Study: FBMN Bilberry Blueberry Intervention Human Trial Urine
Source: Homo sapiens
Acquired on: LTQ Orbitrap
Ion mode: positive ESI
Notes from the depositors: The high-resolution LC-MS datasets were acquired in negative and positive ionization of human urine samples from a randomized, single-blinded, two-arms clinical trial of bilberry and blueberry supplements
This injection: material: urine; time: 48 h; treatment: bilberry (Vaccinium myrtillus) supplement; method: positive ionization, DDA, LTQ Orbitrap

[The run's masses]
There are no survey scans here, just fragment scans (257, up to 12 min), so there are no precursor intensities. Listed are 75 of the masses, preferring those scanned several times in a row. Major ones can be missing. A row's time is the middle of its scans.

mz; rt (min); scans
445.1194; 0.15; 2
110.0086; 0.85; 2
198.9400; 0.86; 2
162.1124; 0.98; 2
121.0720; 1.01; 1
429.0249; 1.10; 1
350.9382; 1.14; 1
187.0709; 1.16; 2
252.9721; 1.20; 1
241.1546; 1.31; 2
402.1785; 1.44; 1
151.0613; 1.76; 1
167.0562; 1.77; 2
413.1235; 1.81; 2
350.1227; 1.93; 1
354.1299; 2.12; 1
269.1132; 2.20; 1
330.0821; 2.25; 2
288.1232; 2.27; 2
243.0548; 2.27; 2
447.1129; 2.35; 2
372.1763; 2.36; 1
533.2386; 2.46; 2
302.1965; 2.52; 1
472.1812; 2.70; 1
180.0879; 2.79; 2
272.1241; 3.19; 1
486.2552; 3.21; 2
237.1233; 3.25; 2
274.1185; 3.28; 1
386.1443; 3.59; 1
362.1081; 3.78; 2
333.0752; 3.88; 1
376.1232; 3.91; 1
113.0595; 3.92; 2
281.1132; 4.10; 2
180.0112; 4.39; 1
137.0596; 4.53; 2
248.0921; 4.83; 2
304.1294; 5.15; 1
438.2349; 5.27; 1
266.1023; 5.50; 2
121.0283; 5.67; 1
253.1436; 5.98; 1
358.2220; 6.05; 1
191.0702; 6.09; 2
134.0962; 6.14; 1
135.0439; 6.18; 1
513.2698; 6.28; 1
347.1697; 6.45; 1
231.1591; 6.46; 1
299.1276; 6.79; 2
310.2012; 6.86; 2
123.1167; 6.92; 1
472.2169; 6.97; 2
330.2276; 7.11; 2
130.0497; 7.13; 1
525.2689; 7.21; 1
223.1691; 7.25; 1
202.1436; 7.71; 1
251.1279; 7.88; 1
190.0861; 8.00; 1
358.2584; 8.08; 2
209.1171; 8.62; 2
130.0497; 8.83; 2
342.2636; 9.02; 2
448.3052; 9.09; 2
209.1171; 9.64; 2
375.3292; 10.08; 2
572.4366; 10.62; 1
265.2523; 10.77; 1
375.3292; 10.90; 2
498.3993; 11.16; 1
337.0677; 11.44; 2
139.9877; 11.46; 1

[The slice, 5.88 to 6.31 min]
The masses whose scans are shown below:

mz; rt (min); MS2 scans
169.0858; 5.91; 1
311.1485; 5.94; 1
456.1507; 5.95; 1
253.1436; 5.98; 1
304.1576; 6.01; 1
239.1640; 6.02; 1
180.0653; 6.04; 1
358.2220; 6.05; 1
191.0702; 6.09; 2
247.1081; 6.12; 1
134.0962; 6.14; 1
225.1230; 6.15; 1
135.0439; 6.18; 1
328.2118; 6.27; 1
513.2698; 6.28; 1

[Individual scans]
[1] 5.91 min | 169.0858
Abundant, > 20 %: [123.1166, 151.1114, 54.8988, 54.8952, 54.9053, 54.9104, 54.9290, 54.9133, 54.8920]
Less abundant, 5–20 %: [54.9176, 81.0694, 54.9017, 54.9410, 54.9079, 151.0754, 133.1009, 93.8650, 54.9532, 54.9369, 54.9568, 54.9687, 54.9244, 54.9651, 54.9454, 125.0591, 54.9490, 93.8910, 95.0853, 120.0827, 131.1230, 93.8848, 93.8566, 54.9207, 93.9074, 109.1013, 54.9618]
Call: Neutral losses: H2O to 151.0754, C2H2O3 to 95.0853. No formula scored well. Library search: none.

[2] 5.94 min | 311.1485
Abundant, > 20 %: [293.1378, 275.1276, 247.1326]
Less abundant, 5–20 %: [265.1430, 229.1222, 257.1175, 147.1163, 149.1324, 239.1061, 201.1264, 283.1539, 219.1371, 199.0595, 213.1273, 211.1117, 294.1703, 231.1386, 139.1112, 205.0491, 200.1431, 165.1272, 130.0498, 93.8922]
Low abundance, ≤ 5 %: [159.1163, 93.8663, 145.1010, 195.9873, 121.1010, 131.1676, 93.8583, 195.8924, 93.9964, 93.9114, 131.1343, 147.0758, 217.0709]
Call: Likely formula C16H22O6 ([M+H]+, ion C16H23O6+).
Peak assignments:
  293.1378 = C16H21O5+ (H2O lost)
  283.1539 = C15H23O5+ (CO lost)
  275.1276 = C16H19O4+ (2 H2O lost)
  265.1430 = C15H21O4+ (CH2O2 lost)
  257.1175 = C16H17O3+ (3 H2O lost)
  247.1326 = C15H19O3+ (CH2O2 + H2O lost)
  239.1061 = C16H15O2+
  229.1222 = C15H17O2+
  219.1371 = C14H19O2+ (C2H4O4 lost)
  213.1273 = C15H17O+
  211.1117 = C15H15O+
  201.1264 = C14H17O+ (C2H6O5 lost)
  199.0595 = C9H11O5+ (C7H12O lost)
  165.1272 = C11H17O+ (C5H6O5 lost)
  159.1163 = C12H15+ (C4H8O6 lost)
  149.1324 = C11H17+ (C5H6O6 lost)
  147.1163 = C11H15+ (C5H8O6 lost)
  145.1010 = C11H13+ (C5H10O6 lost)
  139.1112 = C9H15O+ (C7H8O5 lost)
  121.1010 = C9H13+ (C7H10O6 lost)

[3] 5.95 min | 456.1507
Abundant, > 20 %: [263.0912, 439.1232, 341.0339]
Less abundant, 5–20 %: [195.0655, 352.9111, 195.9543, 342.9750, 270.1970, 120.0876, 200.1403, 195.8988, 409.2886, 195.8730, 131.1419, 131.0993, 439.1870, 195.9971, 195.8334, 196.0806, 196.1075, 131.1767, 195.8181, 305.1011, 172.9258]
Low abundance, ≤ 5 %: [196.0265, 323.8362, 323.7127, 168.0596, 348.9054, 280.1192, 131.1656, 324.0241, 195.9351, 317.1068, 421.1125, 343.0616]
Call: Ion formula probably C21H22N5O7+.
Peak assignments:
  439.1232 = C21H19N4O7+ (NH3 lost)
  305.1011 = C16H17O6+ (C5H5N5O lost)
  196.1075 = C9H14N3O2+
  196.0806 = C6H14NO6+

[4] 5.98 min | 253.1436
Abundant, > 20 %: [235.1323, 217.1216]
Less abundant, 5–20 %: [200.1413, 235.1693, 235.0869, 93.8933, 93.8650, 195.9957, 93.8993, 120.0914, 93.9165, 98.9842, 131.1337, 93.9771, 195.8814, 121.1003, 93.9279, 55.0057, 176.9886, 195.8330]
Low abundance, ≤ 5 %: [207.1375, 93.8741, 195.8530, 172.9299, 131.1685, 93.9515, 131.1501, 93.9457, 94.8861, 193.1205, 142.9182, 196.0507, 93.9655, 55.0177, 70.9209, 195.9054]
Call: Likely formula C14H20O4 ([M+H]+, ion C14H21O4+).
Peak assignments:
  235.1323 = C14H19O3+ (H2O lost)
  217.1216 = C14H17O2+ (2 H2O lost)
  207.1375 = C13H19O2+ (CH2O2 lost)
  121.1003 = C9H13+ (C5H8O4 lost)

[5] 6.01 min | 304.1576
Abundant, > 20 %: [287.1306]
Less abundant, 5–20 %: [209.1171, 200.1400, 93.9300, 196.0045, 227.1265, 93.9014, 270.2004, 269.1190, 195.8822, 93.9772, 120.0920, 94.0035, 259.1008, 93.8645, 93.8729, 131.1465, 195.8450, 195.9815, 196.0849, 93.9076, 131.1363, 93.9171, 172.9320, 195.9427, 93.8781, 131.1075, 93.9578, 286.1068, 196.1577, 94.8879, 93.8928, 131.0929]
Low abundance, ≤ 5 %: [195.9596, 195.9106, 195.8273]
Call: Ion formula probably C14H26NO4S+.
Peak assignments:
  287.1306 = C14H23O4S+ (NH3 lost)
  269.1190 = C14H21O3S+ (H2O + NH3 lost)
  227.1265 = C12H19O4+ (C2H7NS lost)
  209.1171 = C12H17O3+

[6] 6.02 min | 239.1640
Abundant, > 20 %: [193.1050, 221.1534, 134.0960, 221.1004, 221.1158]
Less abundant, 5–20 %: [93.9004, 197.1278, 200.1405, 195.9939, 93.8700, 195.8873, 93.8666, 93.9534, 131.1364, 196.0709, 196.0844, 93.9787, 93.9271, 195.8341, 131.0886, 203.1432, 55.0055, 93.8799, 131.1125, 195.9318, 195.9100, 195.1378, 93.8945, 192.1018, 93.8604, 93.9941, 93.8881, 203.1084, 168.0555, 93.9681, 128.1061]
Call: Ion formula probably C14H23O3+. Some main peaks are unassigned, so the spectrum may be mixed.

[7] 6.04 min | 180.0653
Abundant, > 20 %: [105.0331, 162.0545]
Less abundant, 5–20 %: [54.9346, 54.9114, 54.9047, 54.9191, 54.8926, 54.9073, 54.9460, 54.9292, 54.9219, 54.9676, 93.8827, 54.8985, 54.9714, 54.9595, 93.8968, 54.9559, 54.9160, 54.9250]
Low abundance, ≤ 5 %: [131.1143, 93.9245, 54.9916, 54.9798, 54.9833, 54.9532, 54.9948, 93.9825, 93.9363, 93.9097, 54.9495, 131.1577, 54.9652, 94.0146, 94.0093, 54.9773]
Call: Tentatively Hippuric acid, O=C(O)CNC(=O)c1ccccc1 or a related isomer (C9H9NO3, [M+H]+).
Peak assignments:
  162.0545 = C9H8NO2+ (H2O lost)
  105.0331 = C7H5O+ (C2H5NO2 lost)

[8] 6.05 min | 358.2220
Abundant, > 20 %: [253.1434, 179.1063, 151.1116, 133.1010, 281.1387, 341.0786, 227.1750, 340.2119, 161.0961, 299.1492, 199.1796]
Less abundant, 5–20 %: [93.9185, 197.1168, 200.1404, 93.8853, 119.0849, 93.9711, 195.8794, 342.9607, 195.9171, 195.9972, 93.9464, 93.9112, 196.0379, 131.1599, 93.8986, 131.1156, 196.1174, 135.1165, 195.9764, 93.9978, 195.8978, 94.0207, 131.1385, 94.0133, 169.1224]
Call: Composition C18H32NO6+; not identified further.
Peak assignments:
  340.2119 = C18H30NO5+ (H2O lost)
  299.1492 = C15H23O6+ (C3H9N lost)
  281.1387 = C15H21O5+
  253.1434 = C14H21O4+ (C4H11NO2 lost)
  197.1168 = C11H17O3+ (C7H15NO3 lost)
  196.1174 = C7H18NO5+ (C11H14O lost)
  179.1063 = C11H15O2+ (C7H17NO4 lost)
  169.1224 = C10H17O2+ (C8H15NO4 lost)
  161.0961 = C11H13O+
  151.1116 = C10H15O+
  135.1165 = C10H15+
  133.1010 = C10H13+
  119.0849 = C9H11+
  94.0133 = CH4NO4+

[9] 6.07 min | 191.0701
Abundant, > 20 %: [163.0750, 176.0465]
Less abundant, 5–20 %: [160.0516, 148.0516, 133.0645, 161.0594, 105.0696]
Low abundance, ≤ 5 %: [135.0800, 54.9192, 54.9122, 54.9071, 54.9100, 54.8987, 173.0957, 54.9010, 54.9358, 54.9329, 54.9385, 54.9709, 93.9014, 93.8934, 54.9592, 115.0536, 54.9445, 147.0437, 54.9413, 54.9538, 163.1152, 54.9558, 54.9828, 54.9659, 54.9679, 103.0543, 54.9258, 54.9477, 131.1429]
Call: Composition C11H11O3+; not identified further.
Peak assignments:
  176.0465 = C10H8O3+•
  163.0750 = C10H11O2+ (CO lost)
  161.0594 = C10H9O2+ (CH2O lost)
  160.0516 = C10H8O2+•
  148.0516 = C9H8O2+•
  135.0800 = C9H11O+ (C2O2 lost)
  133.0645 = C9H9O+ (C2H2O2 lost)
  105.0696 = C8H9+ (C3H2O3 lost)

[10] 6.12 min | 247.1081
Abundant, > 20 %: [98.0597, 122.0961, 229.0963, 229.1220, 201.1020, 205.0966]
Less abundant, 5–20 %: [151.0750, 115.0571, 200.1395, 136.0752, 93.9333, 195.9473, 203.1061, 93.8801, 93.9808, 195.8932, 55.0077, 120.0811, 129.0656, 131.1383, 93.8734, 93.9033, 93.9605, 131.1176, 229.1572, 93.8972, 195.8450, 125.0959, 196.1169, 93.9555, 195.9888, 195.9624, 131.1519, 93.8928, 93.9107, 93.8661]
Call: Neutral losses: H2O to 229.0963, C2H2O to 205.0966, CH2O2 to 201.1020. Candidate ion formulas, none certain: C13H15N2O3+, score 0.83. If right, neutral C13H14N2O3, [M+H]+. If C13H15N2O3+: peaks explained: 229.0963 C13H13N2O2+, 205.0966 C11H13N2O2+, 201.1020 C12H13N2O+, 151.0750 C9H11O2+, 136.0752 C8H10NO+, 129.0656 C5H9N2O2+, 122.0961 C8H12N+, 120.0811 C8H10N+, 98.0597 C5H8NO+. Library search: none.

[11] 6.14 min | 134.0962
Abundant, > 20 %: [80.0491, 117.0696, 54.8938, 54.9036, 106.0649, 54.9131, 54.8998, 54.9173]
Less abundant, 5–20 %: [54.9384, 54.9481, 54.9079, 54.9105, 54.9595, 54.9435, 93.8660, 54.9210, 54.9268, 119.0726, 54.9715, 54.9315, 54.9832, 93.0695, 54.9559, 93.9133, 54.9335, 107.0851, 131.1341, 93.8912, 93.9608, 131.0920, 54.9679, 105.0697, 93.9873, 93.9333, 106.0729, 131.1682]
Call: Likely formula C9H11N ([M+H]+, ion C9H12N+). Some main peaks are unassigned, so the spectrum may be mixed.

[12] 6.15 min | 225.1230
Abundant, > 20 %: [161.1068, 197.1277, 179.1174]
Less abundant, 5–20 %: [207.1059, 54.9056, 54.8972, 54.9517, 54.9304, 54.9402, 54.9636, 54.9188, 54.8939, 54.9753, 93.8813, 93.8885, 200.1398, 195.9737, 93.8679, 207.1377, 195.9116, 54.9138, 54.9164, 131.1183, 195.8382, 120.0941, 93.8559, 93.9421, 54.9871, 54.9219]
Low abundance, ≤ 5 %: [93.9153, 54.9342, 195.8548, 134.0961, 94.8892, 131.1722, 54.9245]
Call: Likely formula C11H16N2O3 ([M+H]+, ion C11H17N2O3+).
Peak assignments:
  197.1277 = C10H17N2O2+ (CO lost)
  179.1174 = C10H15N2O+ (CH2O2 lost)
  161.1068 = C10H13N2+ (CH2O2 + H2O lost)
  134.0961 = C9H12N+ (C2H5NO3 lost)

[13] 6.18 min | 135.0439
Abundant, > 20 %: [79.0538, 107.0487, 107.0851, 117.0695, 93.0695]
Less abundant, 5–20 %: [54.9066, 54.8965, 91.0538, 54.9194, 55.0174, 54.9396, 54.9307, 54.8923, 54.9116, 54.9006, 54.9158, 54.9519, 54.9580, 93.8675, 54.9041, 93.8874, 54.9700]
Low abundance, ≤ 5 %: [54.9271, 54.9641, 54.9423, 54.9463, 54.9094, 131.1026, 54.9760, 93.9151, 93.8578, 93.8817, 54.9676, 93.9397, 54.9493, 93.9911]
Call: Likely formula C8H6O2 ([M+H]+, ion C8H7O2+). Some main peaks are unassigned, so the spectrum may be mixed.

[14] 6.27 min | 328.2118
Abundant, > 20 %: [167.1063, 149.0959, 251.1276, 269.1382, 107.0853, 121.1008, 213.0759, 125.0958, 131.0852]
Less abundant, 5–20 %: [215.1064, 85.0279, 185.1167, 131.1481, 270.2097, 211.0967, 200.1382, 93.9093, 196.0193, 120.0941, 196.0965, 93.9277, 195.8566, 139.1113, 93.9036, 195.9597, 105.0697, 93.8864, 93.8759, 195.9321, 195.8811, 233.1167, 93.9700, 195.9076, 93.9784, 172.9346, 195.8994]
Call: Composition C17H30NO5+; not identified further.
Peak assignments:
  269.1382 = C14H21O5+ (C3H9N lost)
  251.1276 = C14H19O4+
  233.1167 = C14H17O3+
  215.1064 = C14H15O2+
  213.0759 = C10H13O5+ (C7H17N lost)
  211.0967 = C11H15O4+ (C6H15NO lost)
  196.0965 = C10H14NO3+ (C7H16O2 lost)
  185.1167 = C10H17O3+ (C7H13NO2 lost)
  167.1063 = C10H15O2+ (C7H15NO3 lost)
  149.0959 = C10H13O+ (C7H17NO4 lost)
  139.1113 = C9H15O+ (C8H15NO4 lost)
  131.0852 = C10H11+
  125.0958 = C8H13O+
  121.1008 = C9H13+
  107.0853 = C8H11+
  105.0697 = C8H9+
  85.0279 = C4H5O2+

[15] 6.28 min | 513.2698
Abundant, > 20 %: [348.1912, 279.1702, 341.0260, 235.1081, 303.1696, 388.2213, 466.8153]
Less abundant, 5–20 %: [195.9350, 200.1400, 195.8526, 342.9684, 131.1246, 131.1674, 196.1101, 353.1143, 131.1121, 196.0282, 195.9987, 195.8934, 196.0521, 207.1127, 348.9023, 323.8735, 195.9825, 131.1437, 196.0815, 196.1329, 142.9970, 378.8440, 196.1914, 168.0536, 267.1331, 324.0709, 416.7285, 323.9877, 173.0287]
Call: Ion formula probably C27H37N4O6+.
Peak assignments:
  388.2213 = C21H30N3O4+ (C6H7NO2 lost)
  348.1912 = C18H26N3O4+ (C9H11NO2 lost)
  303.1696 = C17H23N2O3+
  279.1702 = C15H23N2O3+
  267.1331 = C13H19N2O4+
  235.1081 = C12H15N2O3+
  207.1127 = C11H15N2O2+
  196.1329 = C11H18NO2+
  196.0815 = C6H14NO6+
  142.9970 = C5H3O5+
  131.1437 = C8H19O+

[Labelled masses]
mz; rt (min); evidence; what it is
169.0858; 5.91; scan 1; not assigned
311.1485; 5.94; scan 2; probably C16H22O6 [M+H]+
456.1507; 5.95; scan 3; tentatively C21H22N5O7+
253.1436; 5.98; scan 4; probably C14H20O4 [M+H]+
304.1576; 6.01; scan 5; tentatively C14H26NO4S+
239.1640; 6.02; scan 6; tentatively C14H23O3+ (the spectrum may be mixed)
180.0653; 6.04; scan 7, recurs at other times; tentatively Hippuric acid or an isomer, C9H9NO3 [M+H]+ (perhaps background, or a peak's tail)
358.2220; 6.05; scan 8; C18H32NO6+
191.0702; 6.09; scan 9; C11H11O3+
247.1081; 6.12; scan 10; not assigned
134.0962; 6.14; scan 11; probably C9H11N [M+H]+ (the spectrum may be mixed)
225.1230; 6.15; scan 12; probably C11H16N2O3 [M+H]+
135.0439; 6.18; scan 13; probably C8H6O2 [M+H]+ (the spectrum may be mixed)
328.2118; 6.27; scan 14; C17H30NO5+
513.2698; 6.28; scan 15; tentatively C27H37N4O6+